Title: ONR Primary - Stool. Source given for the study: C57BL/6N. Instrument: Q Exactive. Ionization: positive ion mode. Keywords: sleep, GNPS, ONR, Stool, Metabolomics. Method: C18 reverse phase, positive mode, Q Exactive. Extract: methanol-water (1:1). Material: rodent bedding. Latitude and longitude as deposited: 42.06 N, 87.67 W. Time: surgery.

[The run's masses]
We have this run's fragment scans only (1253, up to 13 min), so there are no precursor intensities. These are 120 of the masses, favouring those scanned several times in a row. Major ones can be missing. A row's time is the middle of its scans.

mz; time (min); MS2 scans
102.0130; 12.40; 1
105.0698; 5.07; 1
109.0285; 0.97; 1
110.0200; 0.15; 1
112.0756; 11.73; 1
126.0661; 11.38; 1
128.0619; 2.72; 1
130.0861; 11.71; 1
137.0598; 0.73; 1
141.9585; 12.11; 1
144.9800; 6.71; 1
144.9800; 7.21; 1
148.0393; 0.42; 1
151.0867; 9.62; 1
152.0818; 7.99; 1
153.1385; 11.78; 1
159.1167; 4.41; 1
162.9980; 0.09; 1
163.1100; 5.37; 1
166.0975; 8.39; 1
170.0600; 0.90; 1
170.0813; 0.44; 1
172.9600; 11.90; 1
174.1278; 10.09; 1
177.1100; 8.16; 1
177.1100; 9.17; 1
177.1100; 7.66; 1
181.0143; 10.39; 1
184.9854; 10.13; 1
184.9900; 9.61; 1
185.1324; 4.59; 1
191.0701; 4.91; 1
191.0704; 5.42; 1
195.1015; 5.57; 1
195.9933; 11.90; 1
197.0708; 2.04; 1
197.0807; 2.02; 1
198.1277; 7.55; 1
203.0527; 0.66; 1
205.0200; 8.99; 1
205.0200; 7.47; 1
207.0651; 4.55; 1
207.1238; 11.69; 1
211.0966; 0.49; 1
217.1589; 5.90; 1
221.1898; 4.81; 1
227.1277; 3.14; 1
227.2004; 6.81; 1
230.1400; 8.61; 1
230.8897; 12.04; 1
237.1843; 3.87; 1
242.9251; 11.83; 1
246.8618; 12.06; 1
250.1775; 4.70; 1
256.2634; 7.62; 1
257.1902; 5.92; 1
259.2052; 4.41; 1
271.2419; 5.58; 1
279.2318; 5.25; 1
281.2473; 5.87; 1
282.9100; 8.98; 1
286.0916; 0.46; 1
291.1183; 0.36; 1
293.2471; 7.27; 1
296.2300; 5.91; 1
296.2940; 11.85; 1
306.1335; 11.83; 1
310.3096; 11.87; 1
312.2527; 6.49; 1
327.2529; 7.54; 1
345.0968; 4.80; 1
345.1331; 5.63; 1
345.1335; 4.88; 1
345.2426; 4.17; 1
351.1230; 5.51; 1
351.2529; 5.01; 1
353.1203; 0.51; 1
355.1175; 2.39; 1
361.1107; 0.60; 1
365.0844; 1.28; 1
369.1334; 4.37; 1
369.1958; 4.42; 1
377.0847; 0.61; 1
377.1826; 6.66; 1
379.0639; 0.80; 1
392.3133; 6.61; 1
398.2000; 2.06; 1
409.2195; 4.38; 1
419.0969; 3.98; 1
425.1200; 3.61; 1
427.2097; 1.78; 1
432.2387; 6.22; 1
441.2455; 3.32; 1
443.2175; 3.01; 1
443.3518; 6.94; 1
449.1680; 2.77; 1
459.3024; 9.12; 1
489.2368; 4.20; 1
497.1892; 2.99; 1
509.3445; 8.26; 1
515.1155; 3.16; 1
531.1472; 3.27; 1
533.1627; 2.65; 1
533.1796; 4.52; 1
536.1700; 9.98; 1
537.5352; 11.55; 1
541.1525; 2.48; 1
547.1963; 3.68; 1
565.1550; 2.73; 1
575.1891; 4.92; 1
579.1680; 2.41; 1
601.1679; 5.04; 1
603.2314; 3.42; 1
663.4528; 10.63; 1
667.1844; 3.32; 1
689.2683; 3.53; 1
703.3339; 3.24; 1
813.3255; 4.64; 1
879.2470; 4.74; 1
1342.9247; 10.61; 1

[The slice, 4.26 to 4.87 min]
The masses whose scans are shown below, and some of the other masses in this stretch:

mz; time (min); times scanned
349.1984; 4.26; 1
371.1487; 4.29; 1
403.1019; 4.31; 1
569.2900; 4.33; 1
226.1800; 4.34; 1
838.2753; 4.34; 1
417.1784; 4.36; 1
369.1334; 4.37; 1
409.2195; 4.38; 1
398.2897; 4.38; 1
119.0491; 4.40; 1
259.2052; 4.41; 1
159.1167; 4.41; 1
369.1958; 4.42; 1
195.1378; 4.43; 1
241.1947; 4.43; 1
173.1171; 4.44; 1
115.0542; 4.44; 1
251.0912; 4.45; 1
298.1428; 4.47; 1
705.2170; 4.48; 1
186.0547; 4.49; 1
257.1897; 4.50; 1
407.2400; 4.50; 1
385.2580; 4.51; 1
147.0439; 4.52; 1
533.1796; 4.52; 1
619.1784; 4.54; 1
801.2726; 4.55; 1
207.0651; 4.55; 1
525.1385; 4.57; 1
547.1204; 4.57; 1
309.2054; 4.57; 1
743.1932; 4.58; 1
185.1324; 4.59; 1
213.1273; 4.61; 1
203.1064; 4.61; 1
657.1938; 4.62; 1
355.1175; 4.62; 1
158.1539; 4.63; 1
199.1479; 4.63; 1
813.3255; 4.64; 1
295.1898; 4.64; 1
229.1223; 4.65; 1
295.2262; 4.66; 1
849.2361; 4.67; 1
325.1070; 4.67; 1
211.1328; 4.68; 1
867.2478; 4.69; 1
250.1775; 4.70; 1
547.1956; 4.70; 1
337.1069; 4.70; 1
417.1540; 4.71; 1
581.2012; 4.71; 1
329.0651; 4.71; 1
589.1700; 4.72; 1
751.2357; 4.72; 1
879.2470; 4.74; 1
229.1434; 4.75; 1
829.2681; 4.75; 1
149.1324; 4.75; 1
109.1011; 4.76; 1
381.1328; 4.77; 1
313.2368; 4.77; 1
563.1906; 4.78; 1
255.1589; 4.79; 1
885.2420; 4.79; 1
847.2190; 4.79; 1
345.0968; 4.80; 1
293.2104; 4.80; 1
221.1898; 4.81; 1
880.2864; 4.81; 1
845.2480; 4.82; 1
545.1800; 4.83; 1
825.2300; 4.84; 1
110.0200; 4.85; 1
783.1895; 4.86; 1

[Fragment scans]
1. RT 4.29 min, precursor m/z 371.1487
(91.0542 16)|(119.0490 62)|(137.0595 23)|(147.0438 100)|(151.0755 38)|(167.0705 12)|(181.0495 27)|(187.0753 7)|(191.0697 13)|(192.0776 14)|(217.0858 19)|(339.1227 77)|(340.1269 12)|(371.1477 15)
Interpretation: The ion is best explained as C21H23O6+.
Annotated peaks: 371.1477 C21H23O6+ (precursor); 339.1227 C20H19O5+; 217.0858 C13H13O3+; 192.0776 C11H12O3+•; 191.0697 C11H11O3+; 187.0753 C12H11O2+; 181.0495 C9H9O4+; 167.0705 C9H11O3+; 151.0755 C9H11O2+; 147.0438 C9H7O2+; 137.0595 C8H9O2+; 119.0490 C8H7O+; 91.0542 C7H7+

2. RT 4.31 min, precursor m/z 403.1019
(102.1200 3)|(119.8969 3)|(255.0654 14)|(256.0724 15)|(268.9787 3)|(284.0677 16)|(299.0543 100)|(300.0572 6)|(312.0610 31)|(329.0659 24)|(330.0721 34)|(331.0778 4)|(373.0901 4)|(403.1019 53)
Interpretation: Likely formula C20H18O9 ([M+H]+, ion C20H19O9+). Estimated probability 0.98.
Annotated peaks: 403.1019 C20H19O9+ (precursor); 329.0659 C17H13O7+; 299.0543 C16H11O6+; 284.0677 C16H12O5+•; 256.0724 C15H12O4+•; 255.0654 C15H11O4+

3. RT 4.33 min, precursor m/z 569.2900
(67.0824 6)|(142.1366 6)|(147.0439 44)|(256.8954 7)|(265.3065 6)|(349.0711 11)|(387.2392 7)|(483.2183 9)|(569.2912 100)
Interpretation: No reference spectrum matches. No confident formula.

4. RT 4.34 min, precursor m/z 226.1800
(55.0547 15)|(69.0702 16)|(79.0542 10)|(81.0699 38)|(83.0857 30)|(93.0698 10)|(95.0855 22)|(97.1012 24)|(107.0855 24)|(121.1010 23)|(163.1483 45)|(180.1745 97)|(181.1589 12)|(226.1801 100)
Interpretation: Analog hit: FA 13:1;O2 | [M+H-H2O]+ | delta -0.9840 | +HN -O. That gives C13H24NO2+. Most simply O replaced by NH (such as acid to amide), position undetermined. The formula is firmer than the structure.
Annotated peaks: 226.1801 C13H24NO2+ (precursor); 181.1589 C12H21O+; 180.1745 C12H22N+; 163.1483 C12H19+; 121.1010 C9H13+; 107.0855 C8H11+; 97.1012 C7H13+; 95.0855 C7H11+; 93.0698 C7H9+; 83.0857 C6H11+; 81.0699 C6H9+; 79.0542 C6H7+; 69.0702 C5H9+; 55.0547 C4H7+

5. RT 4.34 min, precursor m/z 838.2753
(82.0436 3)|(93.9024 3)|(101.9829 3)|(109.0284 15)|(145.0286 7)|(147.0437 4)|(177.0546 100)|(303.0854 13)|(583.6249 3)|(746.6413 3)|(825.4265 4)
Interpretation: Smiglaside C (Not validated), COc1cc(C=CC(=O)OCC2OC(CO)(OC3OC(COC(C)=O)C(OC(C)=O)C(O)C3OC(C)=O)C(OC(=O)C=Cc3ccc(O)c(OC)c3)C2O)ccc1O or a close isomer (C38H44O20, [M+NH4]+). Estimated probability 0.97.
Possible structures for C38H44O20 [M+NH4]+ (probability): Smiglaside C (Not validated), COc1cc(C=CC(=O)OCC2OC(CO)(OC3OC(COC(C)=O)C(OC(C)=O)C(O)C3OC(C)=O)C(OC(=O)C=Cc3ccc(O)c(OC)c3)C2O)ccc1O: 0.35; COc1cc(C=CC(=O)OCC2OC(COC(C)=O)(OC3OC(COC(C)=O)C(O)C(O)C3O)C(OC(=O)C=Cc3ccc(O)c(OC)c3)C2OC(C)=O)ccc1O: 0.03; other: 0.62
Annotated peaks: 303.0854 C16H15O6+; 177.0546 C10H9O3+; 145.0286 C9H5O2+; 109.0284 C6H5O2+

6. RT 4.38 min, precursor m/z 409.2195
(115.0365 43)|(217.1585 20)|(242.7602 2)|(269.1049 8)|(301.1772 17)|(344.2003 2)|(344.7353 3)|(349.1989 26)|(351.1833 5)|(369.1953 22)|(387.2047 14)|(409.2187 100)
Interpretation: The ion is C20H34NaO7+. Estimated probability 0.91.
Annotated peaks: 409.2187 C20H34NaO7+ (precursor); 349.1989 C18H30NaO5+; 301.1772 C17H26NaO3+; 217.1585 C15H21O+; 115.0365 C3H8NaO3+

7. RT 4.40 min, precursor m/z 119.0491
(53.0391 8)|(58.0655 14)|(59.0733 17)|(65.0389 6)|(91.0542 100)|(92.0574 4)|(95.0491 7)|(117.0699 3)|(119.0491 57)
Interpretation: The ion is C8H7O+. Estimated probability 1.00.
Possible structures (probability): Phenylacetic acid, O=C(O)Cc1ccccc1 as [M+H-H2O]+: 0.18; Benzofuran, c1ccc2occc2c1 as [M+H]+: 0.07; 2-[(E)-but-1-en-3-ynyl]furan, C#CC=Cc1ccco1 as [M+H]+: 0.04; other: 0.71
Annotated peaks: 119.0491 C8H7O+ (precursor); 91.0542 C7H7+; 65.0389 C5H5+; 53.0391 C4H5+

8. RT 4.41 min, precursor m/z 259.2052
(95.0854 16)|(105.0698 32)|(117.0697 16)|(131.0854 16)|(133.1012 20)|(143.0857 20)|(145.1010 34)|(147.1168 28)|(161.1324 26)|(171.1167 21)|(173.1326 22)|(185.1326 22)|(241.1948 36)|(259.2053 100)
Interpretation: The ion is C18H27O+. Estimated probability 1.00.
Annotated peaks: 259.2053 C18H27O+ (precursor); 241.1948 C18H25+; 185.1326 C14H17+; 173.1326 C13H17+; 171.1167 C13H15+; 161.1324 C12H17+; 147.1168 C11H15+; 145.1010 C11H13+; 143.0857 C11H11+; 133.1012 C10H13+; 131.0854 C10H11+; 117.0697 C9H9+; 105.0698 C8H9+; 95.0854 C7H11+

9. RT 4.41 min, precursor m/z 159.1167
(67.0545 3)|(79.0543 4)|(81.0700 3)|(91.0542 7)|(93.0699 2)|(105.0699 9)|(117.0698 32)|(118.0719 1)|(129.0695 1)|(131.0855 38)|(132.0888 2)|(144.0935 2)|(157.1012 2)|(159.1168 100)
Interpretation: The ion is C12H15+. Estimated probability 1.00.
Annotated peaks: 159.1168 C12H15+ (precursor); 131.0855 C10H11+; 117.0698 C9H9+; 105.0699 C8H9+; 93.0699 C7H9+; 91.0542 C7H7+; 81.0700 C6H9+; 79.0543 C6H7+; 67.0545 C5H7+

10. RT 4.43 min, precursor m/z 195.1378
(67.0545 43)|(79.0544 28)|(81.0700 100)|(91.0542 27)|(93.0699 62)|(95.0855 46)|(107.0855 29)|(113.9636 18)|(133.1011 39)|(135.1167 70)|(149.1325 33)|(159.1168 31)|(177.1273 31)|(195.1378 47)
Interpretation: The ion is C12H19O2+. Estimated probability 1.00.
Annotated peaks: 195.1378 C12H19O2+ (precursor); 177.1273 C12H17O+; 159.1168 C12H15+; 149.1325 C11H17+; 135.1167 C10H15+; 133.1011 C10H13+; 107.0855 C8H11+; 95.0855 C7H11+; 93.0699 C7H9+; 91.0542 C7H7+; 81.0700 C6H9+; 79.0544 C6H7+; 67.0545 C5H7+

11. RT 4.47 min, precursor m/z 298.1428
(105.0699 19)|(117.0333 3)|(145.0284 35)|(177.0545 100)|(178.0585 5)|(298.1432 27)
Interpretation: The ion is C18H20NO3+. Estimated probability 1.00.
Annotated peaks: 298.1432 C18H20NO3+ (precursor); 177.0545 C10H9O3+; 145.0284 C9H5O2+; 105.0699 C8H9+

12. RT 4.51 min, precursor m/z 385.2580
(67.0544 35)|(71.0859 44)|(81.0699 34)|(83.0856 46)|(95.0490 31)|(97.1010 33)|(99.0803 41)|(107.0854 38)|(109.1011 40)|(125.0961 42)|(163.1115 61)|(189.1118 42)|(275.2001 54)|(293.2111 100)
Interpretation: The ion is C21H37O6+. Estimated probability 0.98.
Annotated peaks: 293.2111 C18H29O3+; 275.2001 C18H27O2+; 189.1118 C9H17O4+; 163.1115 C11H15O+; 125.0961 C8H13O+; 109.1011 C8H13+; 107.0854 C8H11+; 99.0803 C6H11O+; 97.1010 C7H13+; 95.0490 C6H7O+; 83.0856 C6H11+; 81.0699 C6H9+; 71.0859 C5H11+; 67.0544 C5H7+

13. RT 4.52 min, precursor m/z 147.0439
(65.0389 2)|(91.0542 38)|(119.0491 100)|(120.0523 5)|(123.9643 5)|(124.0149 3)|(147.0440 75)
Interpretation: The ion is C9H7O2+. Estimated probability 1.00.
Annotated peaks: 147.0440 C9H7O2+ (precursor); 119.0491 C8H7O+; 91.0542 C7H7+

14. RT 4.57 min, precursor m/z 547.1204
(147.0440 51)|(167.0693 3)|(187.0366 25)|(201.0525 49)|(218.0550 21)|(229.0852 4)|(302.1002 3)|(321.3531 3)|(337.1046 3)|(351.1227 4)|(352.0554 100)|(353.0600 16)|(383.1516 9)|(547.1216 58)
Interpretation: Likely formula C27H24O11 ([M+Na]+, ion C27H24NaO11+). Estimated probability 0.96.
Annotated peaks: 547.1216 C27H24NaO11+ (precursor); 352.0554 C17H13NaO7+•; 218.0550 C10H11NaO4+•; 201.0525 C10H10NaO3+; 187.0366 C9H8NaO3+; 147.0440 C9H7O2+

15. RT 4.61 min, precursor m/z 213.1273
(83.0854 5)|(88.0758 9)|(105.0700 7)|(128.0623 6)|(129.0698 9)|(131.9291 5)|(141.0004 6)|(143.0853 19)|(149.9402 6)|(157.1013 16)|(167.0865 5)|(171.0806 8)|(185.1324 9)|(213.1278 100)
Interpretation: The ion is C15H17O+. Estimated probability 0.99.
Annotated peaks: 213.1278 C15H17O+ (precursor); 185.1324 C14H17+; 171.0806 C12H11O+; 157.1013 C12H13+; 143.0853 C11H11+; 129.0698 C10H9+; 128.0623 C10H8+•; 105.0700 C8H9+; 83.0854 C6H11+

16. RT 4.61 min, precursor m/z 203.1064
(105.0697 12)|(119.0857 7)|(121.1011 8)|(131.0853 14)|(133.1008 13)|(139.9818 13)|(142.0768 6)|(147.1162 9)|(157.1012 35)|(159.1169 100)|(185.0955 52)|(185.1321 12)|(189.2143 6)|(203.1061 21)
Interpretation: The ion is C13H15O2+. Estimated probability 1.00.
Annotated peaks: 203.1061 C13H15O2+ (precursor); 185.0955 C13H13O+; 159.1169 C12H15+; 157.1012 C12H13+; 147.1162 C11H15+; 133.1008 C10H13+; 131.0853 C10H11+; 121.1011 C9H13+; 119.0857 C9H11+; 105.0697 C8H9+

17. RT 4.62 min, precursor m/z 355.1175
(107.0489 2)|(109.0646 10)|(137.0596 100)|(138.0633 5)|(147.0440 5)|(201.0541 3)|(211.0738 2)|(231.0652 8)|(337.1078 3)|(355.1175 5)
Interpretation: The ion is C20H19O6+. Estimated probability 0.99.
Annotated peaks: 355.1175 C20H19O6+ (precursor); 231.0652 C13H11O4+; 147.0440 C9H7O2+; 137.0596 C8H9O2+; 109.0646 C7H9O+

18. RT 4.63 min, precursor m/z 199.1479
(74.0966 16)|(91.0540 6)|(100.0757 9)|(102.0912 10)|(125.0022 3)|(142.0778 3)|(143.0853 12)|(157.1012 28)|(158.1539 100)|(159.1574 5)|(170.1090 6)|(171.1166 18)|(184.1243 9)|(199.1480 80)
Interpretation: The ion is C15H19+. A better scan would help confirm this.

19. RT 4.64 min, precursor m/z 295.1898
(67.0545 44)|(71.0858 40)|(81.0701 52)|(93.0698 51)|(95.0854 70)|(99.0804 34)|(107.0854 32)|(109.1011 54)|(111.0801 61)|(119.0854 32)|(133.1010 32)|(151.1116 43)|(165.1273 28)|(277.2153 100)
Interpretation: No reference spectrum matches. No confident formula. Fragments with one fitting formula: 165.1273 C11H17O+, 151.1116 C10H15O+, 133.1010 C10H13+, 119.0854 C9H11+, 111.0801 C7H11O+, 109.1011 C8H13+, 107.0854 C8H11+, 99.0804 C6H11O+, 95.0854 C7H11+, 93.0698 C7H9+, 81.0701 C6H9+, 71.0858 C5H11+, 67.0545 C5H7+.

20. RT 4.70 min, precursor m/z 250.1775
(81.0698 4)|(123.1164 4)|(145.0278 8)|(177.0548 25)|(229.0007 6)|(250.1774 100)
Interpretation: The ion is C13H25NNaO2+. Another ion of the same compound would help confirm this.

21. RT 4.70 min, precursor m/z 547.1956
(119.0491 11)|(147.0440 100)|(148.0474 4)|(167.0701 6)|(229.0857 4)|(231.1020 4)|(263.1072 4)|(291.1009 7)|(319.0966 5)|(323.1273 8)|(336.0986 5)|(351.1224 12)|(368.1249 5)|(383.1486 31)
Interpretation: Likely formula C31H30O9 ([M+H]+, ion C31H31O9+). Estimated probability 0.75.
Annotated peaks: 383.1486 C22H23O6+; 351.1224 C21H19O5+; 323.1273 C20H19O4+; 319.0966 C20H15O4+; 291.1009 C19H15O3+; 263.1072 C18H15O2+; 167.0701 C9H11O3+; 147.0440 C9H7O2+; 119.0491 C8H7O+

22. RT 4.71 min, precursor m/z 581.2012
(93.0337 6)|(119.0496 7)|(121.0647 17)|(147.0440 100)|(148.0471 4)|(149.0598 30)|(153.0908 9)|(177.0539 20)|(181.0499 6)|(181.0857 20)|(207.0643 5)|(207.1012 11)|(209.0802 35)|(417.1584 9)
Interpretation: Ion formula probably C31H33O11+. Estimated probability 0.51.
Annotated peaks: 209.0802 C11H13O4+; 207.1012 C12H15O3+; 207.0643 C11H11O4+; 181.0857 C10H13O3+; 181.0499 C9H9O4+; 177.0539 C10H9O3+; 153.0908 C9H13O2+; 149.0598 C9H9O2+; 147.0440 C9H7O2+; 121.0647 C8H9O+; 119.0496 C8H7O+; 93.0337 C6H5O+

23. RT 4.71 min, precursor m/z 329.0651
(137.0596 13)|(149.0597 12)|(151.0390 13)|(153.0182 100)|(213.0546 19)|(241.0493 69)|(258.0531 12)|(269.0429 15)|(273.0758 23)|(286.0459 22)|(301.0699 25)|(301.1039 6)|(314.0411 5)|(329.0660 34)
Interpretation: The ion is C17H13O7+. Estimated probability 1.00.
Annotated peaks: 329.0660 C17H13O7+ (precursor); 301.0699 C16H13O6+; 273.0758 C15H13O5+; 258.0531 C14H10O5+•; 241.0493 C14H9O4+; 213.0546 C13H9O3+; 153.0182 C7H5O4+; 151.0390 C8H7O3+; 149.0597 C9H9O2+

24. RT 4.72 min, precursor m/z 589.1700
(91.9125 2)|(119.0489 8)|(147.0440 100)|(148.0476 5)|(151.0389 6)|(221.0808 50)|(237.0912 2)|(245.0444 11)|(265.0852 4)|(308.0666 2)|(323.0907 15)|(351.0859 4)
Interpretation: Ion formula probably C32H29O11+. Estimated probability 0.82.
Annotated peaks: 323.0907 C19H15O5+; 245.0444 C13H9O5+; 221.0808 C12H13O4+; 151.0389 C8H7O3+; 147.0440 C9H7O2+; 119.0489 C8H7O+

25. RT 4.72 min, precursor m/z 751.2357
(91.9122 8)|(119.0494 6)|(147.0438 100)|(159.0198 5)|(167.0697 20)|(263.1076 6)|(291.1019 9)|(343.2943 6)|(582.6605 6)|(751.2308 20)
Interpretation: Ion formula probably C40H40NaO13+. Estimated probability 0.58.
Annotated peaks: 751.2308 C40H40NaO13+ (precursor); 291.1019 C19H15O3+; 167.0697 C9H11O3+; 147.0438 C9H7O2+; 119.0494 C8H7O+

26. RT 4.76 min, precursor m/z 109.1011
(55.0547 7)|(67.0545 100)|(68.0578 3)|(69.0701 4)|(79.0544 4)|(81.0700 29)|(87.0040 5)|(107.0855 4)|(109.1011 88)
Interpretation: The ion is C8H13+. Estimated probability 1.00.
Annotated peaks: 109.1011 C8H13+ (precursor); 81.0700 C6H9+; 79.0544 C6H7+; 67.0545 C5H7+; 55.0547 C4H7+

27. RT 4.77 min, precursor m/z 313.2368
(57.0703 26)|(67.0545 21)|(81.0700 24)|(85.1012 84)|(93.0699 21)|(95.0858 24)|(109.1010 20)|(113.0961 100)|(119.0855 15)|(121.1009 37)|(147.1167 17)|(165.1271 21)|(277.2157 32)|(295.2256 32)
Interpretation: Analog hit: FA 18:1;O2 | [M+H-H2O]+ | delta +15.9949 | +O. Ion formula C18H33O4+. Suggests an extra oxygen (hydroxylated or oxidized form). The scaffold is a hypothesis.
Annotated peaks: 277.2157 C18H29O2+; 165.1271 C11H17O+; 147.1167 C11H15+; 121.1009 C9H13+; 119.0855 C9H11+; 113.0961 C7H13O+; 109.1010 C8H13+; 95.0858 C7H11+; 93.0699 C7H9+; 85.1012 C6H13+; 81.0700 C6H9+; 67.0545 C5H7+; 57.0703 C4H9+

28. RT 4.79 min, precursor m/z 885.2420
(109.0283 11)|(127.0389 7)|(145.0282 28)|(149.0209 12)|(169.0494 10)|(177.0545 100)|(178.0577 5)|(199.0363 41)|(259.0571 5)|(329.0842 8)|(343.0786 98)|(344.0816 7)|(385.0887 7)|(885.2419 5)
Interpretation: Tentatively COc1cc(C=CC(=O)OCC2OC(COC(C)=O)(OC3OC(COC(C)=O)C(O)C(OC(C)=O)C3OC(C)=O)C(OC(=O)C=Cc3ccc(O)c(OC)c3)C2O)ccc1O or a related isomer (C40H46O21, [M+Na]+). Estimated probability 0.53.
Annotated peaks: 885.2419 C40H46NaO21+ (precursor); 385.0887 C18H18NaO8+; 343.0786 C16H16NaO7+; 329.0842 C12H18NaO9+; 259.0571 C12H12NaO5+; 199.0363 C10H8NaO3+; 177.0545 C10H9O3+; 169.0494 C8H9O4+; 149.0209 C6H6NaO3+; 145.0282 C9H5O2+; 127.0389 C6H7O3+; 109.0283 C6H5O2+

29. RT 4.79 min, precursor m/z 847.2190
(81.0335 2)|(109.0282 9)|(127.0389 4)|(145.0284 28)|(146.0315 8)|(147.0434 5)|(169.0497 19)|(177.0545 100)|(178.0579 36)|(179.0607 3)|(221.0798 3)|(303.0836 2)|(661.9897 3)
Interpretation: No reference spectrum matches. No confident formula. Fragments with one fitting formula: 169.0497 C8H9O4+, 109.0282 C6H5O2+.

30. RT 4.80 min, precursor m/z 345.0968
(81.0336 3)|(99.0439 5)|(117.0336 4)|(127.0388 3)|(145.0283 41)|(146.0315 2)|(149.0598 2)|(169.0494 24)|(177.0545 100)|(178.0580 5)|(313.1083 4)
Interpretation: Ion formula probably C18H17O7+. Estimated probability 0.57.
Annotated peaks: 177.0545 C10H9O3+; 169.0494 C8H9O4+; 145.0283 C9H5O2+; 99.0439 C5H7O2+

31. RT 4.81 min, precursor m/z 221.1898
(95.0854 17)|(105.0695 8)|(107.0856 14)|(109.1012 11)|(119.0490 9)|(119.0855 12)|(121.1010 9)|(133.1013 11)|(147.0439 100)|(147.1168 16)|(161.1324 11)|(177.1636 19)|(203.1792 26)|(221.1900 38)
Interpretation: The ion is C15H25O+. Estimated probability 1.00.
Annotated peaks: 221.1900 C15H25O+ (precursor); 203.1792 C15H23+; 177.1636 C13H21+; 161.1324 C12H17+; 147.1168 C11H15+; 133.1013 C10H13+; 121.1010 C9H13+; 119.0855 C9H11+; 109.1012 C8H13+; 107.0856 C8H11+; 105.0695 C8H9+; 95.0854 C7H11+

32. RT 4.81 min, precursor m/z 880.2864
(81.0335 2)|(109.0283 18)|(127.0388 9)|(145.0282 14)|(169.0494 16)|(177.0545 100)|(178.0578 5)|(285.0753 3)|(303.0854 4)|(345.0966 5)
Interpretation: Comes out with scan 28, and together they fit one molecule, C40H46O21, as [M+Na]+ there and [M+NH4]+ here. Tentatively COc1cc(C=CC(=O)OCC2OC(COC(C)=O)(OC3OC(COC(C)=O)C(O)C(OC(C)=O)C3OC(C)=O)C(OC(=O)C=Cc3ccc(O)c(OC)c3)C2O)ccc1O or a related isomer (C40H46O21, [M+NH4]+). Estimated probability 0.53.
Annotated peaks: 345.0966 C18H17O7+; 303.0854 C16H15O6+; 177.0545 C10H9O3+; 169.0494 C8H9O4+; 145.0282 C9H5O2+; 127.0388 C6H7O3+; 109.0283 C6H5O2+

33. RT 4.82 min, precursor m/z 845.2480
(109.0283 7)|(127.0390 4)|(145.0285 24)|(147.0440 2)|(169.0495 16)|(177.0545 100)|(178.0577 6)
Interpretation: Comes out with scan 28, and the two masses fit one molecule, C40H46O21, as [M+Na]+ there and [M+H-H2O]+ here. That would make the ion C40H45O20+.
Annotated peaks: 177.0545 C10H9O3+; 169.0495 C8H9O4+; 145.0285 C9H5O2+; 127.0390 C6H7O3+; 109.0283 C6H5O2+

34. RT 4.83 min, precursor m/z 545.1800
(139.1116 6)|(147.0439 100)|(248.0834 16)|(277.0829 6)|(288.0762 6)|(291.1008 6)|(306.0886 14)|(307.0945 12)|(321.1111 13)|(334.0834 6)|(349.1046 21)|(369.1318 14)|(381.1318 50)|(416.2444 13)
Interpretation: The ion is C31H29O9+. Estimated probability 0.92.
Annotated peaks: 321.1111 C20H17O4+; 306.0886 C19H14O4+•; 291.1008 C19H15O3+; 248.0834 C17H12O2+•; 147.0439 C9H7O2+; 139.1116 C9H15O+

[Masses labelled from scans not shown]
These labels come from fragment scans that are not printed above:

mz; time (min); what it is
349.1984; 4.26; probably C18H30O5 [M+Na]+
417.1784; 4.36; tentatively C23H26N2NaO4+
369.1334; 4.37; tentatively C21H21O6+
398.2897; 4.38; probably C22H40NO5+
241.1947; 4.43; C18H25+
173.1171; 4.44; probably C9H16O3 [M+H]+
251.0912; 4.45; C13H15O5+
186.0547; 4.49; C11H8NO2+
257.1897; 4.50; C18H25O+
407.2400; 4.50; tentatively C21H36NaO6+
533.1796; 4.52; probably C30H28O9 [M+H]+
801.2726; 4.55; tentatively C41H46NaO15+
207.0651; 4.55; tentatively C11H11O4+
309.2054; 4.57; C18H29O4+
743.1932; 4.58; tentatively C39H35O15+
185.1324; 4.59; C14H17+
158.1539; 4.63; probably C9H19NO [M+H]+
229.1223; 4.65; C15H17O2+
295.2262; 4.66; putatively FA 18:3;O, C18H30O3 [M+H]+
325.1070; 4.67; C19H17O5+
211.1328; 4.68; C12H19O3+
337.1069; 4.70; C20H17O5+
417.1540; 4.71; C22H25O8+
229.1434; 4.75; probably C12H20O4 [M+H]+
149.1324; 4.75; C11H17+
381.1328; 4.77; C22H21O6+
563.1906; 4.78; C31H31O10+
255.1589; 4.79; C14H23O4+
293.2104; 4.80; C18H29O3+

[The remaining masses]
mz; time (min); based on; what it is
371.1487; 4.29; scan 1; C21H23O6+
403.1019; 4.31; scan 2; probably C20H18O9 [M+H]+
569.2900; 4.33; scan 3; not assigned
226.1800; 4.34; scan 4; C13H24NO2+
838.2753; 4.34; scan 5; Smiglaside C (Not validated) or an isomer, C38H44O20 [M+NH4]+
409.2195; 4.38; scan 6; C20H34NaO7+
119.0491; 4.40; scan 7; C8H7O+
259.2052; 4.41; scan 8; C18H27O+
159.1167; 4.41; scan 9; C12H15+
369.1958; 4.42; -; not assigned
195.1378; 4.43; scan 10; C12H19O2+
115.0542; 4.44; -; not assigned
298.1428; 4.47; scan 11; C18H20NO3+
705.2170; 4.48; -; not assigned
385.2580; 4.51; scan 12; C21H37O6+
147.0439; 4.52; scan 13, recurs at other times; C9H7O2+ (perhaps background, or a peak's tail)
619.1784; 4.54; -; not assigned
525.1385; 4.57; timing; probably [M+H]+ of the molecule that gives 547.1204 (C27H24O11)
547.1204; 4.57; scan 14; probably C27H24O11 [M+Na]+
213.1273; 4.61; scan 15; C15H17O+
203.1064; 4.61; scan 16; C13H15O2+
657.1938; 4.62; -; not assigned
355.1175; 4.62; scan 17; C20H19O6+
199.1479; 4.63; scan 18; probably C15H19+
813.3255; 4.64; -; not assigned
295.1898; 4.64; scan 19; not assigned
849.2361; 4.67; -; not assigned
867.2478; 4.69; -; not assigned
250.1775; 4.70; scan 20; probably C13H25NNaO2+
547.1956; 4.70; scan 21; probably C31H30O9 [M+H]+
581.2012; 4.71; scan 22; tentatively C31H33O11+
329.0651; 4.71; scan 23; C17H13O7+
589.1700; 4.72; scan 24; tentatively C32H29O11+
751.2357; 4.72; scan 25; tentatively C40H40NaO13+
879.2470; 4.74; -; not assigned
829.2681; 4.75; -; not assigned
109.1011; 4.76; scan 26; C8H13+
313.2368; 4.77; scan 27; C18H33O4+
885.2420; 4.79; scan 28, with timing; probably [M+Na]+ of the molecule that gives 880.2864 (C40H46O21)
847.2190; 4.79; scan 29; not assigned
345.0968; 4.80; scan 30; tentatively C18H17O7+
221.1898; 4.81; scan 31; C15H25O+
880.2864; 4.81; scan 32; tentatively COc1cc(C=CC(=O)OCC2OC(COC(C)=O)(OC3OC(COC(C)=O)C(O)C(OC(C)=O)C3OC(C)=O)C(OC(=O)C=Cc3ccc(O)c(OC)c3)C2O)ccc1O or an isomer, C40H46O21 [M+NH4]+
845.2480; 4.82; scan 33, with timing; probably [M+H-H2O]+ of the molecule that gives 880.2864 (C40H46O21)
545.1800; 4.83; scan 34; C31H29O9+
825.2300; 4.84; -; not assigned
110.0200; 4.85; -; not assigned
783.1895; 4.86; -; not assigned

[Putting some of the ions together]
- At 4.57 min, 2 masses probably come from one molecule, C27H24O11: 547.1204 [M+Na]+ and 525.1385 [M+H]+.
- At 4.81 min, 3 masses probably come from one molecule, tentatively COc1cc(C=CC(=O)OCC2OC(COC(C)=O)(OC3OC(COC(C)=O)C(O)C(OC(C)=O)C3OC(C)=O)C(OC(=O)C=Cc3ccc(O)c(OC)c3)C2O)ccc1O or an isomer (C40H46O21): 880.2864 [M+NH4]+, 885.2420 [M+Na]+ and 845.2480 [M+H-H2O]+.